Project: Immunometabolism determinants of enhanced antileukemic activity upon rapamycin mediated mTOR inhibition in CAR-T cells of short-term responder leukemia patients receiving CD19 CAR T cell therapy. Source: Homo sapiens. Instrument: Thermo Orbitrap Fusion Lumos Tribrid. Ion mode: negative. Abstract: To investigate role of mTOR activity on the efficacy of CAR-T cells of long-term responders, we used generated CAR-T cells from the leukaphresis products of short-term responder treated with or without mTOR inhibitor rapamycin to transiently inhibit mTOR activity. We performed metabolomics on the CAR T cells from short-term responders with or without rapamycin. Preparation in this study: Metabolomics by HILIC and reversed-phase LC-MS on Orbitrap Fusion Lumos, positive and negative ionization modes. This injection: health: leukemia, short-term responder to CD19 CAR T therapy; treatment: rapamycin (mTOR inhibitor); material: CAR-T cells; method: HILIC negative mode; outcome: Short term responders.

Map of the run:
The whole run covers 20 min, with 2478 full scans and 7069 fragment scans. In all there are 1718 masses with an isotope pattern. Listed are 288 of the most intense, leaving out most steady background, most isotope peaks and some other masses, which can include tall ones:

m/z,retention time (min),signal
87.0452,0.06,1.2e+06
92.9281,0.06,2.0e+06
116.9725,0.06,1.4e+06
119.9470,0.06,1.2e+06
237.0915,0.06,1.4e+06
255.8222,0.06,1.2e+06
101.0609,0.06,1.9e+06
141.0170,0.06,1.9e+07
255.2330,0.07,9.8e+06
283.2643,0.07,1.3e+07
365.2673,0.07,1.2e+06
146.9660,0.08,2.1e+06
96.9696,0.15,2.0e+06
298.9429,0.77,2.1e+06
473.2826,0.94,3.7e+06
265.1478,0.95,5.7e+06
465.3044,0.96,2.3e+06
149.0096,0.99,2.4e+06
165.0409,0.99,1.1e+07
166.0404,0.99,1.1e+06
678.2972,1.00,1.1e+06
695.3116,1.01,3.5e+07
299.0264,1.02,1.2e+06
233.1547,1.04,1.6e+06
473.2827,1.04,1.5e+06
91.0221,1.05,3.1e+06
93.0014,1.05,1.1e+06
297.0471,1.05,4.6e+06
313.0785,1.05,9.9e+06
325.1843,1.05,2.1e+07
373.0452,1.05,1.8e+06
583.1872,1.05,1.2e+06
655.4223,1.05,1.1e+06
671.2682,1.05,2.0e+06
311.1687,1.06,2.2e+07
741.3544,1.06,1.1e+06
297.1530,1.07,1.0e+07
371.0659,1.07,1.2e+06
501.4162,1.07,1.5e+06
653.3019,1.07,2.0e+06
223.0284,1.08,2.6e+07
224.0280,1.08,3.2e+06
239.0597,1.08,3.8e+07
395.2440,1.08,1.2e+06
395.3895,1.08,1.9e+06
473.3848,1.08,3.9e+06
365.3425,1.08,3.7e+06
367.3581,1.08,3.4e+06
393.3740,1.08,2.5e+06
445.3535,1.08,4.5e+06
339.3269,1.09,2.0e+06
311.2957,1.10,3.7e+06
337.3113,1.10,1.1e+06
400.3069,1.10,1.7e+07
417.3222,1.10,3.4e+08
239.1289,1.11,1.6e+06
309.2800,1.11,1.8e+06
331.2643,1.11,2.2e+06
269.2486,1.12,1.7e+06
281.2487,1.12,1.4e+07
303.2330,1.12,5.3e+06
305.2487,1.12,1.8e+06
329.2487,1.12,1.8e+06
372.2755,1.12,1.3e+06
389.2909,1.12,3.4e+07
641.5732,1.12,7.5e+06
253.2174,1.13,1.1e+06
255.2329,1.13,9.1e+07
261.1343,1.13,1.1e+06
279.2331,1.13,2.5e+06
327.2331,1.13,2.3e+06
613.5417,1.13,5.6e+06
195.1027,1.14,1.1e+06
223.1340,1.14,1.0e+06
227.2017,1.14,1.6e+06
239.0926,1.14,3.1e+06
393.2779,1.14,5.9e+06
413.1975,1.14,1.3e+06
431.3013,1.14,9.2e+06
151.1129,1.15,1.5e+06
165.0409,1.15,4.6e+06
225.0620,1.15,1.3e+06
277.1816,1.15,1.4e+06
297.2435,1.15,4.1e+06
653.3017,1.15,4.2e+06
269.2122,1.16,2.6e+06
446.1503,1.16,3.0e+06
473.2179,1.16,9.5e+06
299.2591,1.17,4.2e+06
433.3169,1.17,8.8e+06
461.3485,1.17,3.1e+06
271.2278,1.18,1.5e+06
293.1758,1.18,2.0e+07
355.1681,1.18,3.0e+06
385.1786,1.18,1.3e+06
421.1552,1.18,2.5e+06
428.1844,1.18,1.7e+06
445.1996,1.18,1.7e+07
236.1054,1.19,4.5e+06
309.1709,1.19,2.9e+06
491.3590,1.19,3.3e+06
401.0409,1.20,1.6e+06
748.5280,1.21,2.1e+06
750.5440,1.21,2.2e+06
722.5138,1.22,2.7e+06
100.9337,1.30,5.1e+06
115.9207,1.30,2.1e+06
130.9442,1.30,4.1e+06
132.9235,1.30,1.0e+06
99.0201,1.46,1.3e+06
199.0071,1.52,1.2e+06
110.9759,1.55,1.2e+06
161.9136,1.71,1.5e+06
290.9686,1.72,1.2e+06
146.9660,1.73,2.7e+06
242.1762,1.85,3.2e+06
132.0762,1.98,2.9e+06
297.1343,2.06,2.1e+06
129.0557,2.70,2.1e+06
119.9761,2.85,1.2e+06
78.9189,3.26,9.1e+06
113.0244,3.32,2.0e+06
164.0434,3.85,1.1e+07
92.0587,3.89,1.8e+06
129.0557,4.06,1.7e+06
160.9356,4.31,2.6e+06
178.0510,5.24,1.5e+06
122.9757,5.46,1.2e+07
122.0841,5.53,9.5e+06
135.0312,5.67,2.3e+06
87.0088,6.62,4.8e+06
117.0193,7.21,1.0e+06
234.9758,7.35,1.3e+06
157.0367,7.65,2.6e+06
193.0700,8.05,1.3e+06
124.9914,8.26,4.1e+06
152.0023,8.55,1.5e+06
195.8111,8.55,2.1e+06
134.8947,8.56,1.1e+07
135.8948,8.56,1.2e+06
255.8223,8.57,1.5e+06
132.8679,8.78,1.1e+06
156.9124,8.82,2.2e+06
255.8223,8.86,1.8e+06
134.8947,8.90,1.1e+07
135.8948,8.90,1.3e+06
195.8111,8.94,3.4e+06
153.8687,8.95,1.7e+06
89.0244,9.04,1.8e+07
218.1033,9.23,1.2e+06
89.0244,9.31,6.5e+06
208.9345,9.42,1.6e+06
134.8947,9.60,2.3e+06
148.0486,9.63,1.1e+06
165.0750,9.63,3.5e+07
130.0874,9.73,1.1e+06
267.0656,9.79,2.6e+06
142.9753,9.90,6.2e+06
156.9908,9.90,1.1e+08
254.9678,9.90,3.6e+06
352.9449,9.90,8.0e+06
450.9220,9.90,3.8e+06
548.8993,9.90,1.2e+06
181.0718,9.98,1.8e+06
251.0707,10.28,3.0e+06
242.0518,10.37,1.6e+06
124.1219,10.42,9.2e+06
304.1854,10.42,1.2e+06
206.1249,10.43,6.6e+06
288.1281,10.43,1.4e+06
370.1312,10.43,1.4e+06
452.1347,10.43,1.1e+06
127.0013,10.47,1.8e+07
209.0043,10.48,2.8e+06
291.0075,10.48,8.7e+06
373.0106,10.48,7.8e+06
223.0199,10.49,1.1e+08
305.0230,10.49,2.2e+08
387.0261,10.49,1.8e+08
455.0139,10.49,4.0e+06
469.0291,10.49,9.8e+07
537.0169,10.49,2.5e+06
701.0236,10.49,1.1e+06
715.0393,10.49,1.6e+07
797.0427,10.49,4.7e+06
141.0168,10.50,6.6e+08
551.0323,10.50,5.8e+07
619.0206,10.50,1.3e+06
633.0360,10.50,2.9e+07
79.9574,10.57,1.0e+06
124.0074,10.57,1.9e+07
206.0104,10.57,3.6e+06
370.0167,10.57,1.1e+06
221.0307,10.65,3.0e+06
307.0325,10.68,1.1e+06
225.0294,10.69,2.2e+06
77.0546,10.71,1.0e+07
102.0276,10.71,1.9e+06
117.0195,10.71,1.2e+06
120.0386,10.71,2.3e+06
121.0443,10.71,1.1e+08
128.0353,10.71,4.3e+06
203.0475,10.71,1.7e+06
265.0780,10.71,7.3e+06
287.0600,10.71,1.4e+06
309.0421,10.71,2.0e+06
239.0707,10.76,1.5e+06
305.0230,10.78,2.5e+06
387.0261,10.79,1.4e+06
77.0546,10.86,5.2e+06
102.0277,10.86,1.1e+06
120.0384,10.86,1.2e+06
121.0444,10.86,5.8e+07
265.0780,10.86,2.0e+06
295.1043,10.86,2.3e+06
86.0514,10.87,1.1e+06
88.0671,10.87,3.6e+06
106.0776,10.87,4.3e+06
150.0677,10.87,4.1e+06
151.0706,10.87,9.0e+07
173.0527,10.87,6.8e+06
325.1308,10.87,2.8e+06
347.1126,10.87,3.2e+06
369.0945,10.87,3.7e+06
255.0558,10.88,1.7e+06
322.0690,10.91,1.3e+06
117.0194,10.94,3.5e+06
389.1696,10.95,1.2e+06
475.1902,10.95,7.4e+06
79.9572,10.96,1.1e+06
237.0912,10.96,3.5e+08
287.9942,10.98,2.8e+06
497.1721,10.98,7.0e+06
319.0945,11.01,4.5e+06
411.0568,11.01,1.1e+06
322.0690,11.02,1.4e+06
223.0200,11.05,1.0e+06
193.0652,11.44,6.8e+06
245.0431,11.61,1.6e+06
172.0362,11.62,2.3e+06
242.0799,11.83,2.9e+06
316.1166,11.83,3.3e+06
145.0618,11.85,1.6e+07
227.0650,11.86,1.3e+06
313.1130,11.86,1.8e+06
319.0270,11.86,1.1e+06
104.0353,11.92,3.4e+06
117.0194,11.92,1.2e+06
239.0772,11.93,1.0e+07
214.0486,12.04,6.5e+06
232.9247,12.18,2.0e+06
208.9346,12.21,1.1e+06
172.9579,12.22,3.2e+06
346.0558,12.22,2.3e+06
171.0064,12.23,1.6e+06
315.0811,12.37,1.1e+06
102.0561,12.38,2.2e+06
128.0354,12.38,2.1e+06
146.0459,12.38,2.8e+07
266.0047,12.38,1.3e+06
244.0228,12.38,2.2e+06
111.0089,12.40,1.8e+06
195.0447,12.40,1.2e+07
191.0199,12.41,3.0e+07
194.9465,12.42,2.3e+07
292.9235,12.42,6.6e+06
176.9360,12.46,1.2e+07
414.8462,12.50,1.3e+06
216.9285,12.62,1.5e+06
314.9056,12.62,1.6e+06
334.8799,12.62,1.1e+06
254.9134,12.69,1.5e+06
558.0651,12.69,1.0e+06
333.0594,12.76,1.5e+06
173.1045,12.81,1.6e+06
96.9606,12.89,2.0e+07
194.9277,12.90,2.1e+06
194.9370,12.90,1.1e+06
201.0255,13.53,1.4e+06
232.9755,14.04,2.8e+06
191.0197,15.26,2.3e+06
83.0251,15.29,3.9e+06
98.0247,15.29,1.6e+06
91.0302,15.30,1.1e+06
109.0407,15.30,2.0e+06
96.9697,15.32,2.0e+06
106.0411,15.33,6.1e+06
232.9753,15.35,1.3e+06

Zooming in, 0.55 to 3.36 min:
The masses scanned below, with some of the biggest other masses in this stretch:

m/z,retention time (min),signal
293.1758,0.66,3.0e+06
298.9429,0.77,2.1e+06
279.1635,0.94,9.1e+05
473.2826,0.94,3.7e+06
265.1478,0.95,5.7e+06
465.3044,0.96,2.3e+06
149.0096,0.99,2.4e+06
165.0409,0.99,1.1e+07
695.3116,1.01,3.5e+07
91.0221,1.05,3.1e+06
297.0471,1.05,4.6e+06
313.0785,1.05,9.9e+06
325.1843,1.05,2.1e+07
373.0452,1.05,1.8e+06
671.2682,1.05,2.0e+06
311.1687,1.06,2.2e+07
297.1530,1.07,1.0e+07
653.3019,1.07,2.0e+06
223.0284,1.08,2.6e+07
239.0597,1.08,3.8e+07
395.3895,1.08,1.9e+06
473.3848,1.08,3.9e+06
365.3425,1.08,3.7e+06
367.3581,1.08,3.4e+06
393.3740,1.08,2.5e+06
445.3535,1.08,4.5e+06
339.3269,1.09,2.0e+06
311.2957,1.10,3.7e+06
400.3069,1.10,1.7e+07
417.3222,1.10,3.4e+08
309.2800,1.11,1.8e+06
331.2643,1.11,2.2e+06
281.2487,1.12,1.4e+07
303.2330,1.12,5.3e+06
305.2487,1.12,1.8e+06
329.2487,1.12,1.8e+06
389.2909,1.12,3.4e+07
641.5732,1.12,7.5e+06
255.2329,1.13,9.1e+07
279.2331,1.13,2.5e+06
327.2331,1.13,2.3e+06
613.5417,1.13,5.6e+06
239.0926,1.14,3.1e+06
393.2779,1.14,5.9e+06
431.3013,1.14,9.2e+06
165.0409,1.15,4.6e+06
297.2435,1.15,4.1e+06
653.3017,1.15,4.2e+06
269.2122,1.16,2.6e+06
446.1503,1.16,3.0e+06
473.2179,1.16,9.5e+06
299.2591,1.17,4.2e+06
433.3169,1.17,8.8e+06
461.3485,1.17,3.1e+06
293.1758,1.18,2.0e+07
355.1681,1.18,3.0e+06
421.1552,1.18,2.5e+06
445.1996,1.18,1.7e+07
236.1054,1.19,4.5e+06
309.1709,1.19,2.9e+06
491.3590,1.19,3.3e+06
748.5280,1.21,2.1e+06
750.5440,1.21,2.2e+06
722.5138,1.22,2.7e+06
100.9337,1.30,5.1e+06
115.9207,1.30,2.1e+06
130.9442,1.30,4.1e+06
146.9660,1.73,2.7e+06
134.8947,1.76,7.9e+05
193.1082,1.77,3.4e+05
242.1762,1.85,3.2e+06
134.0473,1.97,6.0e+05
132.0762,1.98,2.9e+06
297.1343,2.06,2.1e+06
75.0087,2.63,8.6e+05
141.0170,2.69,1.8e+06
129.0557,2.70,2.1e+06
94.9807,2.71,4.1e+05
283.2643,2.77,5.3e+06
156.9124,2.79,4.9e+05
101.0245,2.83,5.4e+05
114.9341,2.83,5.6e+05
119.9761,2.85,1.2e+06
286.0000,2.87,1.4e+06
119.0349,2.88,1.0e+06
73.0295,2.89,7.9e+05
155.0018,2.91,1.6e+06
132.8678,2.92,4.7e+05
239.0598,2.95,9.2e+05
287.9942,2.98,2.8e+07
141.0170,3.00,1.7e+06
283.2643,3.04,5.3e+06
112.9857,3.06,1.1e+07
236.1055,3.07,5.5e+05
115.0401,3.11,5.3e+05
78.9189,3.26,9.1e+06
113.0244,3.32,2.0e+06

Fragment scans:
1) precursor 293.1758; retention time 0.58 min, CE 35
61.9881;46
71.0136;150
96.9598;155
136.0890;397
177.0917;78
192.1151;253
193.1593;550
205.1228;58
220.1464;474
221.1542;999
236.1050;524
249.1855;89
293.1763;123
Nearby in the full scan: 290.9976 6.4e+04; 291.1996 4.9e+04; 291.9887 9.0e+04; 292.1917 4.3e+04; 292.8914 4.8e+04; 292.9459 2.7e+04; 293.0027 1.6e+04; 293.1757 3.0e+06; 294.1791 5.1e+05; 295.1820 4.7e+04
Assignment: Likely CC(C)(C)C1=CC(O)(CCC(=O)O)C=C(C(C)(C)C)C1=O or a close isomer (C17H26O4, [M-H]-). Estimated probability 0.83.
Assigned peaks:
293.1763 = C17H25O4- precursor
249.1855 = C16H25O2- (loss of CO2)
236.1050 = C13H16O4-•
221.1542 = C14H21O2- (loss of C3H4O2)
220.1464 = C14H20O2-•
205.1228 = C13H17O2- (loss of C4H8O2)
193.1593 = C13H21O- (loss of C4H4O3)
192.1151 = C12H16O2-•
177.0917 = C11H13O2- (loss of C6H12O2)
136.0890 = C9H12O-•
71.0136 = C3H3O2-
Chance of each structure for C17H26O4 [M-H]-:
0.45 CC(C)(C)C1=CC(O)(CCC(=O)O)C=C(C(C)(C)C)C1=O
0.55 none of these

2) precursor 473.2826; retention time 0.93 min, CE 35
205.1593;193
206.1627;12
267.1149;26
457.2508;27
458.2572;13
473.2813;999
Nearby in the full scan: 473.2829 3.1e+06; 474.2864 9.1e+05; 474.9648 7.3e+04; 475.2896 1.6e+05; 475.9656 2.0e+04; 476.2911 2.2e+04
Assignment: Ion C28H42O4P-, likely [M-H]- of C28H43O4P; structure open. Estimated probability 0.97.
Assigned peaks:
473.2813 = C28H42O4P- precursor
457.2508 = C27H38O4P- (loss of CH4)
267.1149 = C14H20O3P-
205.1593 = C14H21O-
Chance of each structure for C28H43O4P [M-H]-:
0.44 bis(2,4-ditert-butylphenyl) hydrogen phosphate, CC(C)(C)c1ccc(OP(=O)(O)Oc2ccc(C(C)(C)C)cc2C(C)(C)C)c(C(C)(C)C)c1
0.11 bis(3,5-ditert-butyl-4-hydroxyphenyl)phosphinic acid, CC(C)(C)c1cc(P(=O)(O)c2cc(C(C)(C)C)c(O)c(C(C)(C)C)c2)cc(C(C)(C)C)c1O
0.04 bis(3,5-ditert-butylphenyl) hydrogen phosphate, CC(C)(C)c1cc(OP(=O)(O)Oc2cc(C(C)(C)C)cc(C(C)(C)C)c2)cc(C(C)(C)C)c1
0.41 none of these

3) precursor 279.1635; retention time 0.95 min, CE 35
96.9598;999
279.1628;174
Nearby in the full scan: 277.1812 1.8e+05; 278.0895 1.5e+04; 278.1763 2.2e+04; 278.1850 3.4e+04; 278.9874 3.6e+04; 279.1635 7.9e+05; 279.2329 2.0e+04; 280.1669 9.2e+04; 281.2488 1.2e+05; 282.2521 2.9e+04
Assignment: Ion C13H27O4S-, likely [M-H]- of C13H28O4S; structure open. Estimated probability 0.92. Likely class: Organic sulfuric acids and derivatives.
Assigned peaks:
279.1628 = C13H27O4S- precursor
96.9598 = HO4S- (loss of C13H26)
Chance of each structure for C13H28O4S [M-H]-:
0.19 tridecyl hydrogen sulfate, CCCCCCCCCCCCCOS(=O)(=O)O
0.03 2-methyldodecyl hydrogen sulfate, CCCCCCCCCCC(C)COS(=O)(=O)O
0.78 none of these

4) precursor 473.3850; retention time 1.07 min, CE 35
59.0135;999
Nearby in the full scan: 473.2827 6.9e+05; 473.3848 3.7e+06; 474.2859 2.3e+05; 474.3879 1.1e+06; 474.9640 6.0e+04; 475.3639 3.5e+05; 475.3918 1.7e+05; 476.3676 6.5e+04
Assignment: The ion is C27H53O6-. Estimated probability 0.99.
Assigned peaks:
59.0135 = C2H3O2-

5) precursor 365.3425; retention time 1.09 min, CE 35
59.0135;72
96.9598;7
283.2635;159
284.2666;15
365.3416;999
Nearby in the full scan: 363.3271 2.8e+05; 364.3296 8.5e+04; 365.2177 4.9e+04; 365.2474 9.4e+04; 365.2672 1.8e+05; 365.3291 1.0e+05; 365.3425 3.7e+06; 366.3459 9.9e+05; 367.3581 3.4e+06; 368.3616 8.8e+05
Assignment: Ion C24H45O2-, likely [M-H]- of C24H46O2; structure open. Estimated probability 0.97.
Assigned peaks:
365.3416 = C24H45O2- precursor
283.2635 = C18H35O2- (loss of C6H10)
59.0135 = C2H3O2-

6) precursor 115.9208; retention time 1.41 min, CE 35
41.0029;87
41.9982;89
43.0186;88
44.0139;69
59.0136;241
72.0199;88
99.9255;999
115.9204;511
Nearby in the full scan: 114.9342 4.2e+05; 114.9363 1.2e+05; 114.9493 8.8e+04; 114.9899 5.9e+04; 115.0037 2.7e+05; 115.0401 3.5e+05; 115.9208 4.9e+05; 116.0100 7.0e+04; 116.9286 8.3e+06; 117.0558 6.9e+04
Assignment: No confident formula. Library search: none.

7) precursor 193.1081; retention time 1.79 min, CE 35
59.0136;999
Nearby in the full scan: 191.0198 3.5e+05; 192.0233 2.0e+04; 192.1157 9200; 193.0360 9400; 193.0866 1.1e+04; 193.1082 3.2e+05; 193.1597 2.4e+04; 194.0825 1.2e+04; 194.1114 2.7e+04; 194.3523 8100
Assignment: Ion C8H17O5-, likely [M-H]- of C8H18O5; structure open. Estimated probability 0.84.
Assigned peaks:
59.0136 = C2H3O2- (loss of C6H14O3)

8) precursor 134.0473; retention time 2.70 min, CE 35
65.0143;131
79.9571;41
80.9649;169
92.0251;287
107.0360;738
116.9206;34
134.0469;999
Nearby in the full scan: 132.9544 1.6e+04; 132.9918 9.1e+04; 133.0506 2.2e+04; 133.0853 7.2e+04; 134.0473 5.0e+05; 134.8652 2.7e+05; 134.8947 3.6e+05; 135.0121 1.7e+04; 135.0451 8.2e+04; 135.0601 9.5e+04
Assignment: Likely Adenine, Nc1nc[nH]c2ncnc1-2 or a close isomer (C5H5N5, [M-H]-). Estimated probability 0.73.
Assigned peaks:
134.0469 = C5H4N5- precursor
107.0360 = C4H3N4- (loss of HCN)
92.0251 = C4H2N3- (loss of CH2N2)
65.0143 = C3HN2- (loss of C2H3N3)
Chance of each structure for C5H5N5 [M-H]-:
0.47 Adenine, Nc1nc[nH]c2ncnc1-2
0.53 none of these

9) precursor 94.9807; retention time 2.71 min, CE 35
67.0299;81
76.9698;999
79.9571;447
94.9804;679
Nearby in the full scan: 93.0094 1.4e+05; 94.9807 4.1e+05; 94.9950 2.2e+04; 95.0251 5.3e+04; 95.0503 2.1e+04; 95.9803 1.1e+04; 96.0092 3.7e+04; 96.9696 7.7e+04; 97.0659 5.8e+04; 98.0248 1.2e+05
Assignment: Reads as inorganic or metal-containing ion. Estimated probability 0.80.

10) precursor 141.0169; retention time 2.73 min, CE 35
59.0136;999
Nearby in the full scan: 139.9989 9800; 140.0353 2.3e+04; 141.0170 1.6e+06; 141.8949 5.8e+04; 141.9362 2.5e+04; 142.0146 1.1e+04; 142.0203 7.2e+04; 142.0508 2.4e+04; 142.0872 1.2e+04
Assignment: Probably not a sample metabolite as such: salt cluster ion, C4H6O4Na-. A better scan would help confirm this. Estimated probability 0.95.

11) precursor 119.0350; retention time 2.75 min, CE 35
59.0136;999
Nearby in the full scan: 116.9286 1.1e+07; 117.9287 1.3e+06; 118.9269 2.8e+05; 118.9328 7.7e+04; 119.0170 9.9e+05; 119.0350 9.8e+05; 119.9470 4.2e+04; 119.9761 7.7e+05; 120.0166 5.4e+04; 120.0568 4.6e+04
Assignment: The ion is C4H7O4-. Another ion of the same compound would help confirm this. Estimated probability 0.98. The spectrum may be mixed.
Assigned peaks:
59.0136 = C2H3O2- (loss of C2H4O2)

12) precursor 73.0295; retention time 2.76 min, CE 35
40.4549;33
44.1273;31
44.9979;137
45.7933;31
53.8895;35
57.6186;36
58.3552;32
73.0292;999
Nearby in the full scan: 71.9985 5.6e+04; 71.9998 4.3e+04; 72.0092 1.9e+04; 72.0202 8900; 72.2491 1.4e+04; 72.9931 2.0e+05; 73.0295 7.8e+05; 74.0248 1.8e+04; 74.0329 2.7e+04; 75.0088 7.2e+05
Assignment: The ion is C3H5O2-. A better scan would help confirm this.

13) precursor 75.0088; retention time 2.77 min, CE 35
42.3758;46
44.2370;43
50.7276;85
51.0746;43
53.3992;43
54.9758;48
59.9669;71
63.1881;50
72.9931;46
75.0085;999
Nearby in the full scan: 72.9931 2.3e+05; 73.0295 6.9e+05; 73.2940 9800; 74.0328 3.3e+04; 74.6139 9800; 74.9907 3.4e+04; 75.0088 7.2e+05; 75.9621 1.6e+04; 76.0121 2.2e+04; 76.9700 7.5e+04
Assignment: Ion C2H3O3-, likely [M-H]- of C2H4O3; structure open.

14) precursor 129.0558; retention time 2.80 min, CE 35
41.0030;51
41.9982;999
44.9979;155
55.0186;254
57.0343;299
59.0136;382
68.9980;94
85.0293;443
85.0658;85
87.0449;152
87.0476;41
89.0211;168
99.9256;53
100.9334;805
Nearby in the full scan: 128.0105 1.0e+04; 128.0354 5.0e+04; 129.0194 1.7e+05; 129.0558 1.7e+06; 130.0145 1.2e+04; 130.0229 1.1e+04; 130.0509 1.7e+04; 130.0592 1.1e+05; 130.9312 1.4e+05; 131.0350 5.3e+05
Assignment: The ion is C6H9O3-. Much of the strong signal is not assigned to this ion.

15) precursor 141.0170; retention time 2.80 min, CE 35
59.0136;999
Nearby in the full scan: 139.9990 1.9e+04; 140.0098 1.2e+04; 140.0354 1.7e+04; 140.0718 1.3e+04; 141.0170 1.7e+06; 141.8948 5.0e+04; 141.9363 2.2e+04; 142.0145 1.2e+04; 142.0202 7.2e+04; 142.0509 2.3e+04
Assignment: Probably not a sample metabolite as such: salt cluster ion, C4H6O4Na-. A better scan would help confirm this. Estimated probability 0.95.

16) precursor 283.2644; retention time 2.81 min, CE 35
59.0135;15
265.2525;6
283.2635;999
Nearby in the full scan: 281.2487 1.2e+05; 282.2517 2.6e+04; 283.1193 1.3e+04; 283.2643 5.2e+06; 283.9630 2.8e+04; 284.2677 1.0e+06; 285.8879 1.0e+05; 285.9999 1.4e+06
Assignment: Ion C18H35O2-, likely [M-H]- of C18H36O2; structure open. A better scan would help confirm this. Estimated probability 0.78.
Assigned peaks:
283.2635 = C18H35O2- precursor
265.2525 = C18H33O- (loss of H2O)
59.0135 = C2H3O2-
Chance of each structure for C18H36O2 [M-H]-:
0.29 Palmityl acetate, CCCCCCCCCCCCCCCCOC(C)=O
0.71 none of these

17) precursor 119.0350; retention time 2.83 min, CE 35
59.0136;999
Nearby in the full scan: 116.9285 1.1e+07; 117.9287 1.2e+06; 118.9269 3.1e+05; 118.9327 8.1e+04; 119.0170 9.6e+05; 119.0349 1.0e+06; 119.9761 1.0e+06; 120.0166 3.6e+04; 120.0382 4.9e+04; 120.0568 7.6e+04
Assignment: The ion is C4H7O4-. Another ion of the same compound would help confirm this. Estimated probability 0.98. The spectrum may be mixed.
Assigned peaks:
59.0136 = C2H3O2- (loss of C2H4O2)

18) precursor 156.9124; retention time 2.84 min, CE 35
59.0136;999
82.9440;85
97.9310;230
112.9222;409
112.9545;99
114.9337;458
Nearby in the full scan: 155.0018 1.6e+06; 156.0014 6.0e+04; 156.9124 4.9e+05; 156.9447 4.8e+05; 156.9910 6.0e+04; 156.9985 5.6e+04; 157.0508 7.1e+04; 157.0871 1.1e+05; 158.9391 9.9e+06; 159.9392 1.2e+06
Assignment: Neutral losses: CO2 to 112.9222. No confident formula. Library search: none. The spectrum may be mixed.

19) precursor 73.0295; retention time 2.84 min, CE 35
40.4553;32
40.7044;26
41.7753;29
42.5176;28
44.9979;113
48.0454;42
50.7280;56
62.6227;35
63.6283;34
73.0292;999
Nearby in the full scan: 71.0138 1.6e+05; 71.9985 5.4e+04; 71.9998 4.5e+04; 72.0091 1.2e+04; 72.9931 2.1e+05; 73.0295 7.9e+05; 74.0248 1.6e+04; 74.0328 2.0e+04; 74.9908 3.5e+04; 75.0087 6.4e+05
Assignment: The ion is C3H5O2-. A better scan would help confirm this.

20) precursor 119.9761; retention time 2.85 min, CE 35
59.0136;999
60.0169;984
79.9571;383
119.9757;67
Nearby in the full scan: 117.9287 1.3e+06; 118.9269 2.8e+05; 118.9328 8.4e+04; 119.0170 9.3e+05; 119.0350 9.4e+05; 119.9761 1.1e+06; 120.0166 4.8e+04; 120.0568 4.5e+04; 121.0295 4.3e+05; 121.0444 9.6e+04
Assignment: Tentative composition C2H2NO3S-. Much of the strong signal is not assigned to this ion.

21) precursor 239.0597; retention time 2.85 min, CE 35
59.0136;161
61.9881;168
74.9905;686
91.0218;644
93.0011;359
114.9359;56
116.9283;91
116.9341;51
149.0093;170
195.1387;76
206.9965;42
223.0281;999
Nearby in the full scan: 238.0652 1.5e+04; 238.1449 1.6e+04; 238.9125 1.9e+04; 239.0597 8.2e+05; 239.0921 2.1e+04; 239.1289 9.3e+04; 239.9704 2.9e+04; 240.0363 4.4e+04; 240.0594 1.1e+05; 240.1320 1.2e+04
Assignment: Neutral losses: C6H10O4 to 93.0011. Fragments with one fitting formula: 59.0136 C2H3O2-. Ranked ion formulas (unconfirmed): C8H15O6S-, score 0.26. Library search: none.

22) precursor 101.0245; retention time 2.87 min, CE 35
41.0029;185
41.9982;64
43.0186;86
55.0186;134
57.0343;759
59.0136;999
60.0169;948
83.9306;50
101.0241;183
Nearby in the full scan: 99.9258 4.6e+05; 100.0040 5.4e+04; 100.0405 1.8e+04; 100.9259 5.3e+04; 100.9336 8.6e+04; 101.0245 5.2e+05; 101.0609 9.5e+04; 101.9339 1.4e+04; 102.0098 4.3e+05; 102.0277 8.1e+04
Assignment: Neutral losses: C2H2O to 59.0136, CO2 to 57.0343, CH2O2 to 55.0186, C2H4O2 to 41.0029. Fragments with one fitting formula: 59.0136 C2H3O2-, 57.0343 C3H5O-, 55.0186 C3H3O-, 43.0186 C2H3O-, 41.0029 C2HO-. No confident formula. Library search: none.

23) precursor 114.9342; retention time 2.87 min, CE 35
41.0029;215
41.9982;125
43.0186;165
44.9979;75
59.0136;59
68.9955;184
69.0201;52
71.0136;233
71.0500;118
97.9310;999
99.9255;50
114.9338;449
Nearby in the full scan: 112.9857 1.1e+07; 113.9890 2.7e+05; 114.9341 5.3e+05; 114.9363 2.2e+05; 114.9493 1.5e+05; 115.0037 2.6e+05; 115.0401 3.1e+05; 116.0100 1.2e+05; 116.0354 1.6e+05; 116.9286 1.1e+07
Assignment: No confident formula. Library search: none. The spectrum may be mixed.

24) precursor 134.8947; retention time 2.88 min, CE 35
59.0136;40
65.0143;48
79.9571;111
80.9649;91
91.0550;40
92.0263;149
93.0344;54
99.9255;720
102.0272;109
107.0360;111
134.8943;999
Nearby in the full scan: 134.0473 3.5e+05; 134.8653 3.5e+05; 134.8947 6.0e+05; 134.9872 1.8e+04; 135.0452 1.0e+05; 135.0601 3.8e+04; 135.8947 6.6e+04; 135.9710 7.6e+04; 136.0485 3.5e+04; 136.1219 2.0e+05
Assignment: No confident formula. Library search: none.

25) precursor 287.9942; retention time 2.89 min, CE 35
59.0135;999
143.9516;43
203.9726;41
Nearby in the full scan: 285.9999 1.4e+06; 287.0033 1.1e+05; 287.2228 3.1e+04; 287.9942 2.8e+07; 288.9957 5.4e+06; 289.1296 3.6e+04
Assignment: Fragments with one fitting formula: 59.0135 C2H3O2-. Ranked ion formulas (unconfirmed): C8H8N3O5P2-, score 0.23. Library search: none.

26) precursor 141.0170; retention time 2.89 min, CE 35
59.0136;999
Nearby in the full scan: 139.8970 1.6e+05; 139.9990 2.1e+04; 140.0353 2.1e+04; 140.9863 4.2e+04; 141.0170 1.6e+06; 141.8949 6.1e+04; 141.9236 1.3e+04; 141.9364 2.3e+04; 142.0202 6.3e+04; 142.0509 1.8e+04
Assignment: Probably not a sample metabolite as such: salt cluster ion, C4H6O4Na-. A better scan would help confirm this. Estimated probability 0.95.

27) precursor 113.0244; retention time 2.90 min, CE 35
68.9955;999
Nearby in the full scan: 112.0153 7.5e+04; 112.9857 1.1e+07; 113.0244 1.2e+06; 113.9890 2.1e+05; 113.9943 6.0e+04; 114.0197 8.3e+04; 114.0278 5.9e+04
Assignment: Ion C5H5O3-, likely [M-H]- of C5H6O3; structure open. Much of the strong signal is not assigned to this ion. The spectrum may be mixed.

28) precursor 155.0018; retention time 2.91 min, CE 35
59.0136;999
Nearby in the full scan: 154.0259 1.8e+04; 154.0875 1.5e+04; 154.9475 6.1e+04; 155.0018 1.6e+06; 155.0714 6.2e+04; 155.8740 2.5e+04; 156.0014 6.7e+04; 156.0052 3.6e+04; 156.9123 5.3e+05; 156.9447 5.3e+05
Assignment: Tentative composition C3H7O5S-. This spectrum alone may not be enough to confirm it. Estimated probability 0.84.
Assigned peaks:
59.0136 = C2H3O2- (loss of CH4O3S)
Chance of each structure for C3H8O5S [M-H]-:
0.45 LLQ, O=S(=O)(O)CC(O)CO
0.03 2,2-dihydroxypropane-1-sulfonic acid, CC(O)(O)CS(=O)(=O)O
0.52 none of these

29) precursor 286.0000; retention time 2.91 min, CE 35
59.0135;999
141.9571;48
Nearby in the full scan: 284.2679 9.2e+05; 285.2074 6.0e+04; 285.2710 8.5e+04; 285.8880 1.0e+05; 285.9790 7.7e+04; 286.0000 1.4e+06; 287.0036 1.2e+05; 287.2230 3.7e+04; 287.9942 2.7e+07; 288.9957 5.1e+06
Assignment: Fragments with one fitting formula: 59.0135 C2H3O2-. Ranked ion formulas (unconfirmed): C5H10N3O7P2-, score 0.09. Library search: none.

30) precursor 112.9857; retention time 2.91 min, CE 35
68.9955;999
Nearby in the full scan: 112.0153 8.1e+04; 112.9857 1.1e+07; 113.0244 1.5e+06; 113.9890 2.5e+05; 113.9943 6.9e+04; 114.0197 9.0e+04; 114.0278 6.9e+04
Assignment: [M-H]- of C2HF3O2; best candidate, uncertain: Trifluoroacetic acid, O=C(O)C(F)(F)F. Estimated probability 0.65. Likely class: Carboxylic acids and derivatives.
Assigned peaks:
68.9955 = CF3- (loss of CO2)
Chance of each structure for C2HF3O2 [M-H]-:
0.65 Trifluoroacetic acid, O=C(O)C(F)(F)F
0.35 none of these

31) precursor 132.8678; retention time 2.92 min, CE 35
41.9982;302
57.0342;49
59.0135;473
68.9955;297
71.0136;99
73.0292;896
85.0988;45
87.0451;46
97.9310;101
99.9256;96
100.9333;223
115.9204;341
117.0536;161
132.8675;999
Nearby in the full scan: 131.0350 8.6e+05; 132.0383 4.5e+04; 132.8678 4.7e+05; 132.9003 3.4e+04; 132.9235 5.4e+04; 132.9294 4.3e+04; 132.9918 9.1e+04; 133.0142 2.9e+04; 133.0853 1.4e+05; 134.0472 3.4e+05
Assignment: No confident formula. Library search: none.

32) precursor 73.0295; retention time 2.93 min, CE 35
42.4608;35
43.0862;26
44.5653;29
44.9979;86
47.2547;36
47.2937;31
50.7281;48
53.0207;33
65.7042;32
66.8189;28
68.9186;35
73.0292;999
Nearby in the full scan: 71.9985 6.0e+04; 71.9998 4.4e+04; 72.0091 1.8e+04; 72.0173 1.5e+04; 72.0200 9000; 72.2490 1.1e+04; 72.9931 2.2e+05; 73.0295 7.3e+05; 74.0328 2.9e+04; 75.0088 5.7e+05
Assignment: The ion is C3H5O2-.

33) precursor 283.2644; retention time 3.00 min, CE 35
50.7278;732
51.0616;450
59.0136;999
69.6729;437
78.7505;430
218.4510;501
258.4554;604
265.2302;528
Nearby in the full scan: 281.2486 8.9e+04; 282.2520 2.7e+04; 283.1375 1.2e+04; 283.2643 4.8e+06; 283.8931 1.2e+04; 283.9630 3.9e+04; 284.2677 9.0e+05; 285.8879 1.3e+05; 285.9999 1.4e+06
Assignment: Ion C18H35O2-, likely [M-H]- of C18H36O2; structure open. Much of the strong signal is not assigned to this ion.

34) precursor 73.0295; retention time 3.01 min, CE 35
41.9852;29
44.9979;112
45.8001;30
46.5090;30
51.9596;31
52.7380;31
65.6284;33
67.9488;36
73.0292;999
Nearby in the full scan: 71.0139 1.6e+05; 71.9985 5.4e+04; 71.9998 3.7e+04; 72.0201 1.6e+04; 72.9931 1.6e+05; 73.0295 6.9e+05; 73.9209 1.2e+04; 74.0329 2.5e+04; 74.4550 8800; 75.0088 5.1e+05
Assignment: The ion is C3H5O2-.

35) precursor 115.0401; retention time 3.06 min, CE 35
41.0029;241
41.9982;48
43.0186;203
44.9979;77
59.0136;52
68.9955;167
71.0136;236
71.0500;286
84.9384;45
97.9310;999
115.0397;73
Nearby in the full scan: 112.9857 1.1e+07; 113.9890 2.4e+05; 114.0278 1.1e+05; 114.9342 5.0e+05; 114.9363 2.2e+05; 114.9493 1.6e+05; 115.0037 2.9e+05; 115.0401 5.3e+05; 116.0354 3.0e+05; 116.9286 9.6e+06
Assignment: The ion is C5H7O3-. The spectrum may be mixed.

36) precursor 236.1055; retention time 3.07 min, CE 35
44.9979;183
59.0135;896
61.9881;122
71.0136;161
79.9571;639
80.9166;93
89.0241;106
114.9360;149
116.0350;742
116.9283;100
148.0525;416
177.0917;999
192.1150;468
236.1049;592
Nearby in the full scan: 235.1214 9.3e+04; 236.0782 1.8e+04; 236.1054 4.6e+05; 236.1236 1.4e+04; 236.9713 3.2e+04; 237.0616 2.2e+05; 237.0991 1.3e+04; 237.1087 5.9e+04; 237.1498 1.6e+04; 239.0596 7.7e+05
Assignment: Neutral losses: CO2 to 192.1150. Fragments with one fitting formula: 116.0350 C4H6NO3-, 89.0241 C3H5O3-, 71.0136 C3H3O2-, 59.0135 C2H3O2-. Ranked ion formulas (unconfirmed): C9H19NO4P-, score 0.13. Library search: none.

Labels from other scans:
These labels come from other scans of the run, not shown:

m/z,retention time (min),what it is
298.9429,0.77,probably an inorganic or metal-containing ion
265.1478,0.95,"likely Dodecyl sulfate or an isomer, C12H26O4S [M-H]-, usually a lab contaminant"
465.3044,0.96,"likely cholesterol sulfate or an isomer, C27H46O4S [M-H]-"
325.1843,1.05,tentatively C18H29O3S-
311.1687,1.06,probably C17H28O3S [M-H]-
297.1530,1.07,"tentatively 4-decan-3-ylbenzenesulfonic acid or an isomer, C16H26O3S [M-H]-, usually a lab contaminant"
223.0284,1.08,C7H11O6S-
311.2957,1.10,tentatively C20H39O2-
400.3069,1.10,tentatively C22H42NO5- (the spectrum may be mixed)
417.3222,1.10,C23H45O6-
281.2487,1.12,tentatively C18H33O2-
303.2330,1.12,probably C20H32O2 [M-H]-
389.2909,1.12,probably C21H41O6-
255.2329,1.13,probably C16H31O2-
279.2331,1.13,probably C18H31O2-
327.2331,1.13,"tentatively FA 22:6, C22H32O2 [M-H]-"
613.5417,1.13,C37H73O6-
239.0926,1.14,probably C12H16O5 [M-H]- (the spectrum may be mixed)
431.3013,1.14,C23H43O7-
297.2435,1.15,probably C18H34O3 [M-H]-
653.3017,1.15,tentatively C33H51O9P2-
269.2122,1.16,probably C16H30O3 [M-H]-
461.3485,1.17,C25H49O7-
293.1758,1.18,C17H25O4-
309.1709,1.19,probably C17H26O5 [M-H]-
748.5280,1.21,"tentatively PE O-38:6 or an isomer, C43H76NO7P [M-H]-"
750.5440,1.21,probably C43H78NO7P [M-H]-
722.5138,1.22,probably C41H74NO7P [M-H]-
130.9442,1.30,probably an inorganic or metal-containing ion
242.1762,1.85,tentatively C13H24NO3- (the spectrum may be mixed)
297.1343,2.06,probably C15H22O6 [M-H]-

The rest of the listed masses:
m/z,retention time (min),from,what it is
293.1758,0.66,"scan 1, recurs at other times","likely CC(C)(C)C1=CC(O)(CCC(=O)O)C=C(C(C)(C)C)C1=O or an isomer, C17H26O4 [M-H]-, usually a lab contaminant (perhaps background, or a peak's tail)"
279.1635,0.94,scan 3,probably C13H28O4S [M-H]-
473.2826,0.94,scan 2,probably C28H43O4P [M-H]-
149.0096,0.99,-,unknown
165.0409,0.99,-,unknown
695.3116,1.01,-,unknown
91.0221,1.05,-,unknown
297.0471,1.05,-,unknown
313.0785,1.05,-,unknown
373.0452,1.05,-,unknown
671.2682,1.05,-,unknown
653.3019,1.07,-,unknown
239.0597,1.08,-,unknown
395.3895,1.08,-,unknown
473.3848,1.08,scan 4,C27H53O6-
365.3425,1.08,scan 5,probably C24H46O2 [M-H]-
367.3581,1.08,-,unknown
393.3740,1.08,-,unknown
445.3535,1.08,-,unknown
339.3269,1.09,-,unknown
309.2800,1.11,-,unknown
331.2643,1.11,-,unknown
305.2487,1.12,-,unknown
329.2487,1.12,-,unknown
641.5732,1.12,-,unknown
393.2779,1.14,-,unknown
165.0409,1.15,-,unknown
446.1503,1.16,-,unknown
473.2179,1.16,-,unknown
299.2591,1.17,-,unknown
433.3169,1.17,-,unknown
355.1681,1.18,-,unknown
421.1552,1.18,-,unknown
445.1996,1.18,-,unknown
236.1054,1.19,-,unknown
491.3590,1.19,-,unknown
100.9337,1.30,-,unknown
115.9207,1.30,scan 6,unknown
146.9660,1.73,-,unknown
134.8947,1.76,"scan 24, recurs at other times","unknown (perhaps background, or a peak's tail)"
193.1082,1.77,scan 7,probably C8H18O5 [M-H]-
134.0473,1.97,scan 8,"likely Adenine or an isomer, C5H5N5 [M-H]-"
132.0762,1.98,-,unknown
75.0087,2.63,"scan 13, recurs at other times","probably C2H4O3 [M-H]- (perhaps background, or a peak's tail)"
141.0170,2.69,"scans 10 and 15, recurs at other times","probably a salt cluster ion (perhaps background, or a peak's tail)"
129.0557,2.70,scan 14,probably C6H9O3- (the spectrum may be mixed)
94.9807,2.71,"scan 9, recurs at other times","probably an inorganic or metal-containing ion (perhaps background, or a peak's tail)"
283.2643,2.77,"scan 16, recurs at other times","probably C18H36O2 [M-H]- (perhaps background, or a peak's tail)"
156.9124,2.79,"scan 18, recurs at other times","unknown (perhaps background, or a peak's tail)"
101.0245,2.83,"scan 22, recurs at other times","unknown (perhaps background, or a peak's tail)"
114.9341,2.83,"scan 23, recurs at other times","unknown (perhaps background, or a peak's tail)"
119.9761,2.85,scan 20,tentatively C2H2NO3S- (the spectrum may be mixed)
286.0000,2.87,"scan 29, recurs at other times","unknown (perhaps background, or a peak's tail)"
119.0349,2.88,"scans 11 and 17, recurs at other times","probably C4H7O4- (the spectrum may be mixed) (perhaps background, or a peak's tail)"
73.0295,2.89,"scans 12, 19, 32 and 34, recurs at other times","probably C3H5O2- (perhaps background, or a peak's tail)"
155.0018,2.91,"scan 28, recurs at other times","tentatively C3H7O5S- (perhaps background, or a peak's tail)"
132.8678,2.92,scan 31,unknown
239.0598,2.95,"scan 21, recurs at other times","unknown (perhaps background, or a peak's tail)"
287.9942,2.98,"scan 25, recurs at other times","unknown (perhaps background, or a peak's tail)"
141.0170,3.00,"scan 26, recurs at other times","probably a salt cluster ion (perhaps background, or a peak's tail)"
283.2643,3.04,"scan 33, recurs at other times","probably C18H36O2 [M-H]- (the spectrum may be mixed) (perhaps background, or a peak's tail)"
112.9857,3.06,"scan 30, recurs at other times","tentatively Trifluoroacetic acid, C2HF3O2 [M-H]-, usually a lab contaminant (perhaps background, or a peak's tail)"
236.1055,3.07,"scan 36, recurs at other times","unknown (perhaps background, or a peak's tail)"
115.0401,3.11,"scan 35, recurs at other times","probably C5H7O3- (the spectrum may be mixed) (perhaps background, or a peak's tail)"
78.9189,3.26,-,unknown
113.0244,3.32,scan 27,probably C5H6O3 [M-H]- (the spectrum may be mixed)